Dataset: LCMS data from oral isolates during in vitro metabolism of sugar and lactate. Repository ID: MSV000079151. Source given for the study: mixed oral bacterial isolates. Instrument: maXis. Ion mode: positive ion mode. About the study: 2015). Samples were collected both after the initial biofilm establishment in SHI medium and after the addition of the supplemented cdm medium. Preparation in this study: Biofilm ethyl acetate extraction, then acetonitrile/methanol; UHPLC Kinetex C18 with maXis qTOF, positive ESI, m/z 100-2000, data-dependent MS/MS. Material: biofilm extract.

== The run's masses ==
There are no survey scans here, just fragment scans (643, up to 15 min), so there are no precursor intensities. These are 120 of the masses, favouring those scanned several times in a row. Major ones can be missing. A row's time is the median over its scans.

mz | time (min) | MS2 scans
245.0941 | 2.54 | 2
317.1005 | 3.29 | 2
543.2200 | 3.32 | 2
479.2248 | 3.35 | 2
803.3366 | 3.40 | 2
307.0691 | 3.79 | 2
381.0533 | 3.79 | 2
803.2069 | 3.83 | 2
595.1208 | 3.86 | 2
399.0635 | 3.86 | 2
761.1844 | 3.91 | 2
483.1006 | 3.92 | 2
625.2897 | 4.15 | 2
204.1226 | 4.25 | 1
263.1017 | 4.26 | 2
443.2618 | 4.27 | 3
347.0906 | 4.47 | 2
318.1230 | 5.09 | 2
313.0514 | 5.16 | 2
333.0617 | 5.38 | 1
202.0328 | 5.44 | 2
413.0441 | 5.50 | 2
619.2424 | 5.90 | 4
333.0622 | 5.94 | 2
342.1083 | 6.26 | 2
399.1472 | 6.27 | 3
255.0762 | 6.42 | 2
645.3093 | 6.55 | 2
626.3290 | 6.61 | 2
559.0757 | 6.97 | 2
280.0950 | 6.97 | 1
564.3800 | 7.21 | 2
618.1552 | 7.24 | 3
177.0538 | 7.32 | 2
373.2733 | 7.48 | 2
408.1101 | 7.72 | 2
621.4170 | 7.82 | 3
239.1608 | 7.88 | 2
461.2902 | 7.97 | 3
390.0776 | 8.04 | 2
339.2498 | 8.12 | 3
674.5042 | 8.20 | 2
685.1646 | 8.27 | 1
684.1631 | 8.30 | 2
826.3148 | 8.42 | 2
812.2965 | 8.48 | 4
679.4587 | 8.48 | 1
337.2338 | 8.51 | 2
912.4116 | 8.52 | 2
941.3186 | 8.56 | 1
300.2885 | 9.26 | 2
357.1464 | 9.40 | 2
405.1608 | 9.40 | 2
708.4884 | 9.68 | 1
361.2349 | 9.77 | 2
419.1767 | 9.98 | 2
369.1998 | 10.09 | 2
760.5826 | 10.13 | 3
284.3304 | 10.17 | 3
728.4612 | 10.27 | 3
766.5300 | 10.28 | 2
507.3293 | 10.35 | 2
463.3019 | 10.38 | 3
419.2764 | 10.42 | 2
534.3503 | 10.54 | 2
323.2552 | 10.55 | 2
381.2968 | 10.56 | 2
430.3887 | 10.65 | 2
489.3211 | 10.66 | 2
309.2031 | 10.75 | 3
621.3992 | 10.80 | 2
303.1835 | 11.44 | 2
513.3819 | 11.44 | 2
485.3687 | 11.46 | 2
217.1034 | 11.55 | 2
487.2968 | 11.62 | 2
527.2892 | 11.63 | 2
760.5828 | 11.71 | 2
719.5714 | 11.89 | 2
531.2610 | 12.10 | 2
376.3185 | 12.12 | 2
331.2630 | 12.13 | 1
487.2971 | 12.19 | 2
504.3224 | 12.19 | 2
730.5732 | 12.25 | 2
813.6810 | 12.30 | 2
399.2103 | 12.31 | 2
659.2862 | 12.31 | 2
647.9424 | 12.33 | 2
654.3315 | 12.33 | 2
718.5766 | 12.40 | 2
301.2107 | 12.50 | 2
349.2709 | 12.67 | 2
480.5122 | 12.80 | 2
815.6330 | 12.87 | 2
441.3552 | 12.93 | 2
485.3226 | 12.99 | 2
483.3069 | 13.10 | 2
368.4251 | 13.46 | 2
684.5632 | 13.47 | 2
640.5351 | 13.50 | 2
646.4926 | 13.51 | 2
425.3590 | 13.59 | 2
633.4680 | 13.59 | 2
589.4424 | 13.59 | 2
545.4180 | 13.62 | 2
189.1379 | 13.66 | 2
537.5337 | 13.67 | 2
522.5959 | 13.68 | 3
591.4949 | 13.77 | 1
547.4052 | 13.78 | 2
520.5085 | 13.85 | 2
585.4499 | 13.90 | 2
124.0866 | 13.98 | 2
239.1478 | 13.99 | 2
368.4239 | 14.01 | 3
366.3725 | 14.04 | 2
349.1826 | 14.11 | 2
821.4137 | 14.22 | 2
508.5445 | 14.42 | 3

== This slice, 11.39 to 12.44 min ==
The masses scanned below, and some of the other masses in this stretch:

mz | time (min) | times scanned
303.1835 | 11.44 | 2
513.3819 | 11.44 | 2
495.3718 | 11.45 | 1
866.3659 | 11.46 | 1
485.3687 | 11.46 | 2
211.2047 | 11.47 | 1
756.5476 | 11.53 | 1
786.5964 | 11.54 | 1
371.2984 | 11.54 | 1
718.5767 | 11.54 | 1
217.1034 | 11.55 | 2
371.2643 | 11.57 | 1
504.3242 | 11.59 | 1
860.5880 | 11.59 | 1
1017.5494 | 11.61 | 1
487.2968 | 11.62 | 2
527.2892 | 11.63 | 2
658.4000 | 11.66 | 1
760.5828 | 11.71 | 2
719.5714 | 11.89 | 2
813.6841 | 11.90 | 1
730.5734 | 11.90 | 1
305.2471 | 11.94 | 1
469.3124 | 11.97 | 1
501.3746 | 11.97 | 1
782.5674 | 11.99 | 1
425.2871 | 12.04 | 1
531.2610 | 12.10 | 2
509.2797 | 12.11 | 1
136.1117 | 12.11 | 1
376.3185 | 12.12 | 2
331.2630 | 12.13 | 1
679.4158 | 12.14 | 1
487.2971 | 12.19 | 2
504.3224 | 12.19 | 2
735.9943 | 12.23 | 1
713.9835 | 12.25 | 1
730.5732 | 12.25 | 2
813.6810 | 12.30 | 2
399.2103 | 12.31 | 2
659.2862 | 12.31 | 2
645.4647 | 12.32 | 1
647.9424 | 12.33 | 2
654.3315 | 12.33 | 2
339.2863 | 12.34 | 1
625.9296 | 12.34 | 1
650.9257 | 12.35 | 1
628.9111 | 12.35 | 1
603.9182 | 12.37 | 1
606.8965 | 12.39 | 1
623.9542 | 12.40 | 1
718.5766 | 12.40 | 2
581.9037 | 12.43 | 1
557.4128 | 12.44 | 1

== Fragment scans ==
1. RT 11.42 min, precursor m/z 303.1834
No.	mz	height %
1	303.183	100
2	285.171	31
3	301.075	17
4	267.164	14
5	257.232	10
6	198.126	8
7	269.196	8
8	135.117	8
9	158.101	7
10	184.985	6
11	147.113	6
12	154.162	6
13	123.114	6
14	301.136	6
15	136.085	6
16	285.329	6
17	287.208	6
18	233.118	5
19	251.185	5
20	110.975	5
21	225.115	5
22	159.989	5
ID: Losses from the precursor: H2O to 285.171, H2S to 269.196. Small ions: 135.117 C10H15+.

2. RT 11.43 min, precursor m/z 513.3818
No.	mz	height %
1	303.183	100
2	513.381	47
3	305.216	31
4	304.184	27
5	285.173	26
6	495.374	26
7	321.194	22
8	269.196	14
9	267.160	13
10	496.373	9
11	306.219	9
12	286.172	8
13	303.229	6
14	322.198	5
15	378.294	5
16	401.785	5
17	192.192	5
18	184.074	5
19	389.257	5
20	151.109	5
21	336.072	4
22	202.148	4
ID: Tentative composition C29H53O7+. This ion alone may not settle the call. Some main peaks are unassigned, so the spectrum may be mixed.

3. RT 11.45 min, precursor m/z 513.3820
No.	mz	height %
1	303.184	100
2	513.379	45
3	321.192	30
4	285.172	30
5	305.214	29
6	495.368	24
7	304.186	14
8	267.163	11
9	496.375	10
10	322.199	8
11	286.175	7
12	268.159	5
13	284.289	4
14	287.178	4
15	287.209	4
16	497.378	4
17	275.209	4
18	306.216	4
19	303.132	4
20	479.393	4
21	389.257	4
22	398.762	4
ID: Tentative composition C29H53O7+. This ion alone may not settle the call.

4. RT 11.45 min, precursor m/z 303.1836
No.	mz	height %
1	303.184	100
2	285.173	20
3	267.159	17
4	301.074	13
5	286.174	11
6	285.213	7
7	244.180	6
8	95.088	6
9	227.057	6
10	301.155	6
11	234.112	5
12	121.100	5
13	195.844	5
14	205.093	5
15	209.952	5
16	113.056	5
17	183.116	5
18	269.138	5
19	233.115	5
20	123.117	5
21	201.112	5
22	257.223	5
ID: Losses from the precursor: H2O to 285.173, 2 H2O to 267.159, C6H12O6 to 123.117.

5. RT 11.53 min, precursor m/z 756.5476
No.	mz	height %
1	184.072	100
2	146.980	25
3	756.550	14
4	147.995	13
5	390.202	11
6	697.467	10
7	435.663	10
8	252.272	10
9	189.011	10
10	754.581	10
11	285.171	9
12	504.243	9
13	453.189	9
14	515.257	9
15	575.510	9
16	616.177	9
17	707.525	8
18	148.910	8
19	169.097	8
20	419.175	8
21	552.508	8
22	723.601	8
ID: Losses from the precursor: C3H9N to 697.467. Tentative formulas, best first: C40H80NNaO8P+, score 0.11.

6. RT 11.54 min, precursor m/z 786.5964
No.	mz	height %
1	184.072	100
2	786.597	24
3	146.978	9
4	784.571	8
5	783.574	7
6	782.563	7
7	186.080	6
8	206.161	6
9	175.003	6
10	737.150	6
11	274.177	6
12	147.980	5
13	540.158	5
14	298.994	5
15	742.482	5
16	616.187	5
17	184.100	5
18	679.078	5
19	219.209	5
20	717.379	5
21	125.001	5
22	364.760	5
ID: Tentative composition C44H85NO8P+.
Fragment ions:
  125.001 C2H6O4P+
  147.980 C3H3NO4P+
  184.072 C5H15NO4P+
  219.209 C16H27+
  786.597 C44H85NO8P+ precursor

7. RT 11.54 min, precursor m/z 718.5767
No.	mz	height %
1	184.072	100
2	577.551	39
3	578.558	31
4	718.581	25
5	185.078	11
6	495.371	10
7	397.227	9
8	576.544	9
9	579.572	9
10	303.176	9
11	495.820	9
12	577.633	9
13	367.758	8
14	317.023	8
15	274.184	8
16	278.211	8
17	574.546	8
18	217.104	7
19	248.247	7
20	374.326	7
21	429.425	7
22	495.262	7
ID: Tentative composition C40H81NO7P+. Likely class: Glycerophospholipids.
Fragment ions:
  184.072 C5H15NO4P+
  278.211 C17H28NO2+
  374.326 C21H44NO4+
  576.544 C34H75NO3P+ loss of C6H6O4
  577.551 C38H73O3+ loss of C2H8NO4P
  579.572 C38H75O3+ loss of C2H6NO4P
  718.581 C40H81NO7P+ precursor

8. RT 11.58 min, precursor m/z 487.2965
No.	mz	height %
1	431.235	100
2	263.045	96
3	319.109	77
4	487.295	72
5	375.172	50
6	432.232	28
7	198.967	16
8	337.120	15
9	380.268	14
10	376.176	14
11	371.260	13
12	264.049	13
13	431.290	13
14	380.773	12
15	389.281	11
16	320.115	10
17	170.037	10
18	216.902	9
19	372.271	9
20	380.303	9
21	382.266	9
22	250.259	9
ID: [M+H]+ of C29H43O4P; best candidate, uncertain: CC(C)(C)c1cc2c(c(C(C)(C)C)c1)OP(=O)(O)Oc1c(cc(C(C)(C)C)cc1C(C)(C)C)C2. Likely class: Organic phosphoric acids and derivatives. This scan alone may not settle the call.
Fragment ions:
  263.045 C13H12O4P+
  319.109 C17H20O4P+ loss of C12H24
  375.172 C21H28O4P+ loss of C8H16
  431.235 C25H36O4P+ loss of C4H8
  487.295 C29H44O4P+ precursor
Chance of each structure for C29H43O4P [M+H]+:
  CC(C)(C)c1cc2c(c(C(C)(C)C)c1)OP(=O)(O)Oc1c(cc(C(C)(C)C)cc1C(C)(C)C)C2 (51%)
  COP1(=O)Oc2c(cc(C(C)(C)C)cc2C(C)(C)C)-c2cc(C(C)(C)C)cc(C(C)(C)C)c2O1 (3%)
  CC(C)(C)c1cc(C(C)(C)C)c2cc1Cc1cc(c(C(C)(C)C)cc1C(C)(C)C)OP(=O)(O)O2 (3%)
  something else (43%)

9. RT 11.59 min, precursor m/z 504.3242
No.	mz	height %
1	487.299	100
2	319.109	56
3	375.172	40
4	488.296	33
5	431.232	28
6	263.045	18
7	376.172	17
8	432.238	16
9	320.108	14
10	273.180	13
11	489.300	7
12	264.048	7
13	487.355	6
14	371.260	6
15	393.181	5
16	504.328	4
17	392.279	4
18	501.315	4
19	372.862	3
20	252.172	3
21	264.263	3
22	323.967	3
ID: Appears at about the same time as scan 8, and the two masses fit one molecule, C29H43O4P, as [M+H]+ there and [M+NH4]+ here. That would make the ion C29H47NO4P+.
Fragment ions:
  263.045 C13H12O4P+
  319.109 C17H20O4P+ loss of C12H27N
  375.172 C21H28O4P+ loss of C8H19N
  431.232 C25H36O4P+ loss of C4H11N
  487.299 C29H44O4P+ loss of NH3
  488.296 C28H43NO4P+ loss of CH4
  504.328 C29H47NO4P+ precursor

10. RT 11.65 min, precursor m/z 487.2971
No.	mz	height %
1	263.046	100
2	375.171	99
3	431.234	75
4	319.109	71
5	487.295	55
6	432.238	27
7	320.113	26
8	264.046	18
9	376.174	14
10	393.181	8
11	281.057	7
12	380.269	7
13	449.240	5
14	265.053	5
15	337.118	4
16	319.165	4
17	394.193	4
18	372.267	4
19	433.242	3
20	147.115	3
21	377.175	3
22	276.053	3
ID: [M+H]+ of C29H43O4P; best candidate, uncertain: CC(C)(C)c1cc2c(c(C(C)(C)C)c1)OP(=O)(O)Oc1c(cc(C(C)(C)C)cc1C(C)(C)C)C2. Likely class: Organic phosphoric acids and derivatives.
Fragment ions:
  319.109 C17H20O4P+ loss of C12H24
  375.171 C21H28O4P+ loss of C8H16
  431.234 C25H36O4P+ loss of C4H8
  487.295 C29H44O4P+ precursor
Chance of each structure for C29H43O4P [M+H]+:
  CC(C)(C)c1cc2c(c(C(C)(C)C)c1)OP(=O)(O)Oc1c(cc(C(C)(C)C)cc1C(C)(C)C)C2 (55%)
  COP1(=O)Oc2c(cc(C(C)(C)C)cc2C(C)(C)C)-c2cc(C(C)(C)C)cc(C(C)(C)C)c2O1 (3%)
  CC(C)(C)c1cc(C(C)(C)C)c2cc1Cc1cc(c(C(C)(C)C)cc1C(C)(C)C)OP(=O)(O)O2 (3%)
  something else (39%)

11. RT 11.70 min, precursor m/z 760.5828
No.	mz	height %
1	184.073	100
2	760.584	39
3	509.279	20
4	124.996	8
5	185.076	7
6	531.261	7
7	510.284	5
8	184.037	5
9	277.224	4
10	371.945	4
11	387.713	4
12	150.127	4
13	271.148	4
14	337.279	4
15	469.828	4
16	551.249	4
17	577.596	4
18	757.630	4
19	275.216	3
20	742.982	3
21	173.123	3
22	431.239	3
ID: Lipid PC 34:1 (C42H82NO8P, [M+H]+); chains and positions are not fixed.

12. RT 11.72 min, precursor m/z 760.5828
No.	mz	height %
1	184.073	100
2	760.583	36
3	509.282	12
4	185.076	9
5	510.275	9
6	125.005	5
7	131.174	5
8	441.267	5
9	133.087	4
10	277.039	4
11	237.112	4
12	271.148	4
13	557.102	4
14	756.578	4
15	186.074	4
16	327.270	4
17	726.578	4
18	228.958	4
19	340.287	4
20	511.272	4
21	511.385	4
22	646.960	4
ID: Probably PC 34:1, C42H82NO8P, as [M+H]+.
Fragment ions:
  184.073 C5H15NO4P+
  237.112 C13H17O4+
  760.583 C42H83NO8P+ precursor

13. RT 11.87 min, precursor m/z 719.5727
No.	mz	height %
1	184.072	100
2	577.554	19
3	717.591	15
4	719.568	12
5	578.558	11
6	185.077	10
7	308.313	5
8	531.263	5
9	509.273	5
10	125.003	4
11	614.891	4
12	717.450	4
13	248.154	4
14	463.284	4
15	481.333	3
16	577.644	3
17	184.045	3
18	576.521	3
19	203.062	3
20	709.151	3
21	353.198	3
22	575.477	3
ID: Tentative composition C39H80N2O7P+.
Fragment ions:
  184.072 C5H15NO4P+
  719.568 C39H80N2O7P+ precursor

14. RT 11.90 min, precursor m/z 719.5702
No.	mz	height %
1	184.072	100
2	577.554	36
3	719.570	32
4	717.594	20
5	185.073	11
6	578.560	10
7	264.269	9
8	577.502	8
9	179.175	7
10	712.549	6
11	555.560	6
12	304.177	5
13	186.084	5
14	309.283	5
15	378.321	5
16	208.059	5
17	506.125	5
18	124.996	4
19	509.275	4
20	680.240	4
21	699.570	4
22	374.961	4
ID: Tentatively the lipid SM 34:1;O3 (C39H79N2O7P, [M+H]+).
Fragment ions:
  124.996 C4HN2O3+
  184.072 C5H15NO4P+
  208.059 C10H10NO4+
  264.269 C18H34N+
  719.570 C39H80N2O7P+ precursor

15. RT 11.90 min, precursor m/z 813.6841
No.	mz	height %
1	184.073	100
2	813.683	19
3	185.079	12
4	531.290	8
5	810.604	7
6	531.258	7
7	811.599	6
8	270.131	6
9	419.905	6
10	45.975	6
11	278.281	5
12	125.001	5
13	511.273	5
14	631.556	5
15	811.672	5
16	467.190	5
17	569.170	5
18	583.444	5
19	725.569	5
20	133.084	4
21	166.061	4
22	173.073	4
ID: Likely formula C47H93N2O6P ([M+H]+, ion C47H94N2O6P+). Likely class: Sphingolipids.
Fragment ions:
  125.001 C2H6O4P+
  166.061 C5H13NO3P+
  184.073 C5H15NO4P+
  278.281 C19H36N+
  583.444 C34H64O5P+
  813.683 C47H94N2O6P+ precursor

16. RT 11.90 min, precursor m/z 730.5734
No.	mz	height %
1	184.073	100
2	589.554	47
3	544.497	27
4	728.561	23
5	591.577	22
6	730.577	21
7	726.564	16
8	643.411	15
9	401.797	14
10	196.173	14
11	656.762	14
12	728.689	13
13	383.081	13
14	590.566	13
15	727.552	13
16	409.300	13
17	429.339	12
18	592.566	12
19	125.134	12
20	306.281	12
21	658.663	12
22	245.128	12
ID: Tentative composition C41H81NO7P+. This scan alone may not settle the call.

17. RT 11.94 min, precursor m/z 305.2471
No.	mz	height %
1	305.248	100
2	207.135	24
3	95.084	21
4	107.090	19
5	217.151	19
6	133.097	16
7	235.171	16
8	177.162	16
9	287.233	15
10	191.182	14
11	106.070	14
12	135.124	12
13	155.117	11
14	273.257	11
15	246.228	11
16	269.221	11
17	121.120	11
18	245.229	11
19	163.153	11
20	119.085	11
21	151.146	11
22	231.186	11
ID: Tentatively the lipid FA 20:4 (C20H32O2, [M+H]+).

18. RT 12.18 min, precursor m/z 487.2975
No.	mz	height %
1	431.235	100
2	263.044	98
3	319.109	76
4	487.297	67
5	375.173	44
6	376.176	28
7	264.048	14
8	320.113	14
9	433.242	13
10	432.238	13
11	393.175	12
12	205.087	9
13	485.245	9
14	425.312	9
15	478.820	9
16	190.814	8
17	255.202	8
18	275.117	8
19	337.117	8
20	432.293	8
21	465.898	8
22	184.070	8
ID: [M+H]+ of C29H43O4P; best candidate, uncertain: CC(C)(C)c1cc2c(c(C(C)(C)C)c1)OP(=O)(O)Oc1c(cc(C(C)(C)C)cc1C(C)(C)C)C2. Likely class: Organic phosphoric acids and derivatives.
Fragment ions:
  263.044 C13H12O4P+
  319.109 C17H20O4P+ loss of C12H24
  375.173 C21H28O4P+ loss of C8H16
  431.235 C25H36O4P+ loss of C4H8
  487.297 C29H44O4P+ precursor
Chance of each structure for C29H43O4P [M+H]+:
  CC(C)(C)c1cc2c(c(C(C)(C)C)c1)OP(=O)(O)Oc1c(cc(C(C)(C)C)cc1C(C)(C)C)C2 (51%)
  COP1(=O)Oc2c(cc(C(C)(C)C)cc2C(C)(C)C)-c2cc(C(C)(C)C)cc(C(C)(C)C)c2O1 (3%)
  CC(C)(C)c1cc(C(C)(C)C)c2cc1Cc1cc(c(C(C)(C)C)cc1C(C)(C)C)OP(=O)(O)O2 (3%)
  something else (43%)

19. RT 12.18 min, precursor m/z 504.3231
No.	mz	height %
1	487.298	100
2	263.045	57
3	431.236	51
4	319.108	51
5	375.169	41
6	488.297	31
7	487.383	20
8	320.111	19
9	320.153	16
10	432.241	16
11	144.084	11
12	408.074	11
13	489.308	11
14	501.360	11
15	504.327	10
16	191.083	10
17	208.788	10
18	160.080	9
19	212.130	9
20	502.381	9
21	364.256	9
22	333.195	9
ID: Appears at about the same time as scan 18, and together they fit one molecule, C29H43O4P, as [M+H]+ there and [M+NH4]+ here. That would make the ion C29H47NO4P+.
Fragment ions:
  263.045 C13H12O4P+
  319.108 C17H20O4P+ loss of C12H27N
  364.256 C18H39NO4P+ loss of C11H8
  375.169 C21H28O4P+ loss of C8H19N
  431.236 C25H36O4P+ loss of C4H11N
  487.298 C29H44O4P+ loss of NH3
  488.297 C28H43NO4P+ loss of CH4
  504.327 C29H47NO4P+ precursor

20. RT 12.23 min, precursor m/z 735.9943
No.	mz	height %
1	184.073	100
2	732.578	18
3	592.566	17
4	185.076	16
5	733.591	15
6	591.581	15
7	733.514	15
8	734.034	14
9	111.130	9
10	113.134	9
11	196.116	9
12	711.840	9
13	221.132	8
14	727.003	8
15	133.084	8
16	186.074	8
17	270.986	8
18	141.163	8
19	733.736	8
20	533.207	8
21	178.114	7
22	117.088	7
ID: Small ions: 141.163 C10H21+, 113.134 C8H17+.

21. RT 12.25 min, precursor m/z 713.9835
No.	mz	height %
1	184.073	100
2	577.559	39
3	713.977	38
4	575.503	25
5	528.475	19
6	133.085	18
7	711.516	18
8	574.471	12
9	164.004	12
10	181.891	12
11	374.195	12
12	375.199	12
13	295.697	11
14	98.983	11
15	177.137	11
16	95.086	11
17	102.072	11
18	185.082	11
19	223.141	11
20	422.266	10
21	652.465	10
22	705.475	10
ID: Small ions: 95.086 C7H11+.

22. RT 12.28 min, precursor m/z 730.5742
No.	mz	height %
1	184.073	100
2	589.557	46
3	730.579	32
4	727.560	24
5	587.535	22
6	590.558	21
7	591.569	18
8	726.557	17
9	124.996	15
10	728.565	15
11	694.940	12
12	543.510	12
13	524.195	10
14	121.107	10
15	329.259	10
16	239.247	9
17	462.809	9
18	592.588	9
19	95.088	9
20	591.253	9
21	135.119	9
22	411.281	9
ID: Tentative composition C41H81NO7P+.
Fragment ions:
  184.073 C5H15NO4P+
  543.510 C37H67O2+
  589.557 C39H73O3+ loss of C2H8NO4P
  591.569 C39H75O3+ loss of C2H6NO4P
  730.579 C41H81NO7P+ precursor

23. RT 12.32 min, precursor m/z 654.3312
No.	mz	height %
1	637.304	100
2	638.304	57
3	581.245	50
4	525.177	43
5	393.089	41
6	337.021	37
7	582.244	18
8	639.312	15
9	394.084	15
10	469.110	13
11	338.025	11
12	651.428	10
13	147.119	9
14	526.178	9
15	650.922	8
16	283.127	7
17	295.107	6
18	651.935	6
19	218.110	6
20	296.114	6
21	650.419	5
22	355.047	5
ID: Losses from the precursor: NH3 to 637.304.

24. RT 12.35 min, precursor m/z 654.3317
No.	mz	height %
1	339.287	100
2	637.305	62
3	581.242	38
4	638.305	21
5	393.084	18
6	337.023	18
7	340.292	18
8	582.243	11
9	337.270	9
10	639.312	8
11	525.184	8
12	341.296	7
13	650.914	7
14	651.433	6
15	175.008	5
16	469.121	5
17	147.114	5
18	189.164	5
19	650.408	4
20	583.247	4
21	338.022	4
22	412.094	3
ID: Tentative composition C33H54NO8P2+.
Fragment ions:
  189.164 C14H21+
  337.270 C21H37O3+
  339.287 C21H39O3+
  393.084 C15H23O8P2+
  469.121 C21H27O8P2+ loss of C12H27N
  525.184 C25H35O8P2+ loss of C8H19N
  581.242 C29H43O8P2+ loss of C4H11N
  637.305 C33H51O8P2+ loss of NH3

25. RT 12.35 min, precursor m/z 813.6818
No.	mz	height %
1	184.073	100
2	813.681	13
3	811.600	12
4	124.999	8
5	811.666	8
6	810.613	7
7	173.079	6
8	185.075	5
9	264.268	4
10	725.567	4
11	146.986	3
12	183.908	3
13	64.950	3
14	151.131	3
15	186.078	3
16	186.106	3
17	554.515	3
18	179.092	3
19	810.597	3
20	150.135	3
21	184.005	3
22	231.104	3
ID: Probably SM 42:2;O2, C47H93N2O6P, as [M+H]+.
Fragment ions:
  184.073 C5H15NO4P+
  813.681 C47H94N2O6P+ precursor

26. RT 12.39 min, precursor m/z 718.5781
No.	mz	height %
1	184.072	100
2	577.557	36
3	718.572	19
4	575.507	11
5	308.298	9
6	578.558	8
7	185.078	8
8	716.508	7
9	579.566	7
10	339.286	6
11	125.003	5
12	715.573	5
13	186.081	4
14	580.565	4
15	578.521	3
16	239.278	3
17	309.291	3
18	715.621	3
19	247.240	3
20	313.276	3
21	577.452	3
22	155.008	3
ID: Composition C40H81NO7P+; not identified further. Likely class: Glycerophospholipids.
Fragment ions:
  184.072 C5H15NO4P+
  339.286 C21H39O3+
  575.507 C37H67O4+
  577.557 C38H73O3+ loss of C2H8NO4P
  718.572 C40H81NO7P+ precursor

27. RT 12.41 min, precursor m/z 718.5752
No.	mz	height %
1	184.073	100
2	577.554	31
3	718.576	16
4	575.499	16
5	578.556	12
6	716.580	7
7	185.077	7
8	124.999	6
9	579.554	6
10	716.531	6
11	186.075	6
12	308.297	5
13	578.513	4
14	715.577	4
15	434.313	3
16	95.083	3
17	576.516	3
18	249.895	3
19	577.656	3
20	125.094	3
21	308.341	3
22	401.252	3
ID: Composition C40H81NO7P+; not identified further. Likely class: Glycerophospholipids.
Fragment ions:
  124.999 C2H6O4P+
  308.297 C20H38NO+
  577.554 C38H73O3+ loss of C2H8NO4P
  578.513 C36H68NO4+
  718.576 C40H81NO7P+ precursor

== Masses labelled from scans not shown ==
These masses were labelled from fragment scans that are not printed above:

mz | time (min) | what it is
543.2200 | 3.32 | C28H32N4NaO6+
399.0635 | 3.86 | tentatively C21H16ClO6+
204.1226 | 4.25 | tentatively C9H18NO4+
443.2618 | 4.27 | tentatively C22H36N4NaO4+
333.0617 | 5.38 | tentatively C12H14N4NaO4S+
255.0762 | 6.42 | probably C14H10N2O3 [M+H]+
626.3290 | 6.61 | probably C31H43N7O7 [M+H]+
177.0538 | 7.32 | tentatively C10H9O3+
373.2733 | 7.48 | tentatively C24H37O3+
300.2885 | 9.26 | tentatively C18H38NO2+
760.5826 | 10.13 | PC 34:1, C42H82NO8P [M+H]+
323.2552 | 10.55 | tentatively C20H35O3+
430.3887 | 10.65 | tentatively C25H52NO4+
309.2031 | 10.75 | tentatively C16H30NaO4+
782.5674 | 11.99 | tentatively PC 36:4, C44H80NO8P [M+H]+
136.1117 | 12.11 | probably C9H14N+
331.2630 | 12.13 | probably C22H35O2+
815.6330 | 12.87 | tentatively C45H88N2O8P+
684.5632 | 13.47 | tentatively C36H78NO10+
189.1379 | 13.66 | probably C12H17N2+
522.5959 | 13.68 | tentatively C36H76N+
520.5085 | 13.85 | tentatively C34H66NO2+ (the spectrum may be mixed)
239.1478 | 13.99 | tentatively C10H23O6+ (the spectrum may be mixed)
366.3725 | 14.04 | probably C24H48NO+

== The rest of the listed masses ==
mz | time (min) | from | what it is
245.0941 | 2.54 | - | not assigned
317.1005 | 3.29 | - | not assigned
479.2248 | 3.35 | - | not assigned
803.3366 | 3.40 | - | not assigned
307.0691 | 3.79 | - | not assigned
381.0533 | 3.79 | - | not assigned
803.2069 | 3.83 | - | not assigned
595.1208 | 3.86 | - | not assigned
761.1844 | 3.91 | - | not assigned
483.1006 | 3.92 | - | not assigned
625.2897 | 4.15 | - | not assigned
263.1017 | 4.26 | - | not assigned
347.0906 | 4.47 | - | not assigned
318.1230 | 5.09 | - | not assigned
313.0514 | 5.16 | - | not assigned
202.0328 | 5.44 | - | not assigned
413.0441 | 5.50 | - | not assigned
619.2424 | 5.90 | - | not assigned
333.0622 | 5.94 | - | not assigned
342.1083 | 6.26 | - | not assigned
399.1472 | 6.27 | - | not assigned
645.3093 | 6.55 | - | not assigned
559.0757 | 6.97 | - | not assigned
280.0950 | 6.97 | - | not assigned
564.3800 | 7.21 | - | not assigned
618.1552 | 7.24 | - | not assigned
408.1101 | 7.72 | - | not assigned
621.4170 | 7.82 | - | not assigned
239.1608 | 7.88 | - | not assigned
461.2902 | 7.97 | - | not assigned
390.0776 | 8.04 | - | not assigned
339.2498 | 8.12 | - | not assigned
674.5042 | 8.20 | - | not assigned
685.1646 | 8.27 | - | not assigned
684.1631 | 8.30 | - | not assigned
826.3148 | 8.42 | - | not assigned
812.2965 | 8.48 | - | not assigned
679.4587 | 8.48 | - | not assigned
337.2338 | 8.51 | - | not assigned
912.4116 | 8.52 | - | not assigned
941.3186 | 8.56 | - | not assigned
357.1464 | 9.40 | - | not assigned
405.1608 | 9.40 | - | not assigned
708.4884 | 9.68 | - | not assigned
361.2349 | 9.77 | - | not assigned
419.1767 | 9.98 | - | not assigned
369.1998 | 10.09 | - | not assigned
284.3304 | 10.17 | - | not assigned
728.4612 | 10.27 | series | likely an ethoxylated polymer, in a series with steps of C2H4O
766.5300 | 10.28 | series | likely an ethoxylated polymer, in a series with steps of C2H4O
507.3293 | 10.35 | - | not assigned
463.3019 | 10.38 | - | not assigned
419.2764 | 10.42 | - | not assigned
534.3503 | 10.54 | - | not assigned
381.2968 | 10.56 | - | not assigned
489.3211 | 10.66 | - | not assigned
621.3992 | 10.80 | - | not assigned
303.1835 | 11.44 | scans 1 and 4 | not assigned
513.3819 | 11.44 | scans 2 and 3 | tentatively C29H53O7+ (the spectrum may be mixed)
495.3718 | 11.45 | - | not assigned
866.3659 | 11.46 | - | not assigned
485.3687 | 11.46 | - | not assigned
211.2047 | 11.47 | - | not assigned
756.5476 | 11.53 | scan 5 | not assigned
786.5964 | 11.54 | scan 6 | tentatively C44H85NO8P+
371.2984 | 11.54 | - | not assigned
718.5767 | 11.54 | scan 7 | tentatively C40H81NO7P+
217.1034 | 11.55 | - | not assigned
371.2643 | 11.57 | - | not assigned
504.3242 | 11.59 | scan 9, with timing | probably [M+NH4]+ of the molecule that gives 487.2968 (C29H43O4P), usually a lab contaminant
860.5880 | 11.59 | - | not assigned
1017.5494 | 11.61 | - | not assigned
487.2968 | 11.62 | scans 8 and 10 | tentatively CC(C)(C)c1cc2c(c(C(C)(C)C)c1)OP(=O)(O)Oc1c(cc(C(C)(C)C)cc1C(C)(C)C)C2, C29H43O4P [M+H]+, usually a lab contaminant
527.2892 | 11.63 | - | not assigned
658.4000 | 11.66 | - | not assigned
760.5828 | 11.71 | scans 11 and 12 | PC 34:1, C42H82NO8P [M+H]+
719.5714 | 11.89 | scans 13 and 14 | tentatively SM 34:1;O3, C39H79N2O7P [M+H]+
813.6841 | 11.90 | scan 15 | probably C47H93N2O6P [M+H]+
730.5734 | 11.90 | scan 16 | tentatively C41H81NO7P+
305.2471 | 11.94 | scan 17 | tentatively FA 20:4, C20H32O2 [M+H]+
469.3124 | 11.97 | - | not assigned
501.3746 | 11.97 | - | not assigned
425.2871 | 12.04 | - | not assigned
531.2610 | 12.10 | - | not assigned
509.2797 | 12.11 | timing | probably [M+Na]+ of the molecule that gives 487.2971 (C29H43O4P), usually a lab contaminant
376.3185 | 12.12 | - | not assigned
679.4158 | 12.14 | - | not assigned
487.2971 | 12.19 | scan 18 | tentatively CC(C)(C)c1cc2c(c(C(C)(C)C)c1)OP(=O)(O)Oc1c(cc(C(C)(C)C)cc1C(C)(C)C)C2, C29H43O4P [M+H]+, usually a lab contaminant
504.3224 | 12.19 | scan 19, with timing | probably [M+NH4]+ of the molecule that gives 487.2971 (C29H43O4P), usually a lab contaminant
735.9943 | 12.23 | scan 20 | not assigned
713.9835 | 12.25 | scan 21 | not assigned
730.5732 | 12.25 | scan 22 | tentatively C41H81NO7P+
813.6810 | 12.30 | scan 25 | likely SM 42:2;O2, C47H93N2O6P [M+H]+
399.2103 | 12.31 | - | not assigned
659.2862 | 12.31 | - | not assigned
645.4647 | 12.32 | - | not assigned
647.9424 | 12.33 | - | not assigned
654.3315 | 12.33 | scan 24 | tentatively C33H54NO8P2+
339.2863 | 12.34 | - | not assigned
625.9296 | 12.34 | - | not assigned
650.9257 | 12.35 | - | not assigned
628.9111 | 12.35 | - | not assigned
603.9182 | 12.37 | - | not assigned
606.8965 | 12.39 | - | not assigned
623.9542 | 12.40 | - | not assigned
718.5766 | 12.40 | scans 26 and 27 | C40H81NO7P+
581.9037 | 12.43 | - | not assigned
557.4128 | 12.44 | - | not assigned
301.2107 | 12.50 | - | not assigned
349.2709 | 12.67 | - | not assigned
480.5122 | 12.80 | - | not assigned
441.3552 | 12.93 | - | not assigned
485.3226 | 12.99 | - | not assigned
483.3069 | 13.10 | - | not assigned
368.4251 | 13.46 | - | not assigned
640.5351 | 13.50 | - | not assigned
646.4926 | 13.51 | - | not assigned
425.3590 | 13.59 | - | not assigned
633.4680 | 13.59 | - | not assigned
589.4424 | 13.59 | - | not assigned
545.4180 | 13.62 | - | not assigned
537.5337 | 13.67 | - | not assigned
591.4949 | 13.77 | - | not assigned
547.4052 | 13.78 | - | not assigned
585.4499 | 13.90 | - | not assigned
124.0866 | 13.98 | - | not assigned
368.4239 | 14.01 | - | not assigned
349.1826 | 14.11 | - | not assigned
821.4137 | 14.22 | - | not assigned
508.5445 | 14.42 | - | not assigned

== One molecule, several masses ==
- At 11.62 min, 2 masses probably come from one molecule, tentatively CC(C)(C)c1cc2c(c(C(C)(C)C)c1)OP(=O)(O)Oc1c(cc(C(C)(C)C)cc1C(C)(C)C)C2 (C29H43O4P), usually a lab contaminant: 487.2968 [M+H]+ and 504.3242 [M+NH4]+.
- At 12.19 min, 3 masses probably come from one molecule, tentatively CC(C)(C)c1cc2c(c(C(C)(C)C)c1)OP(=O)(O)Oc1c(cc(C(C)(C)C)cc1C(C)(C)C)C2 (C29H43O4P), usually a lab contaminant: 487.2971 [M+H]+, 509.2797 [M+Na]+ and 504.3224 [M+NH4]+.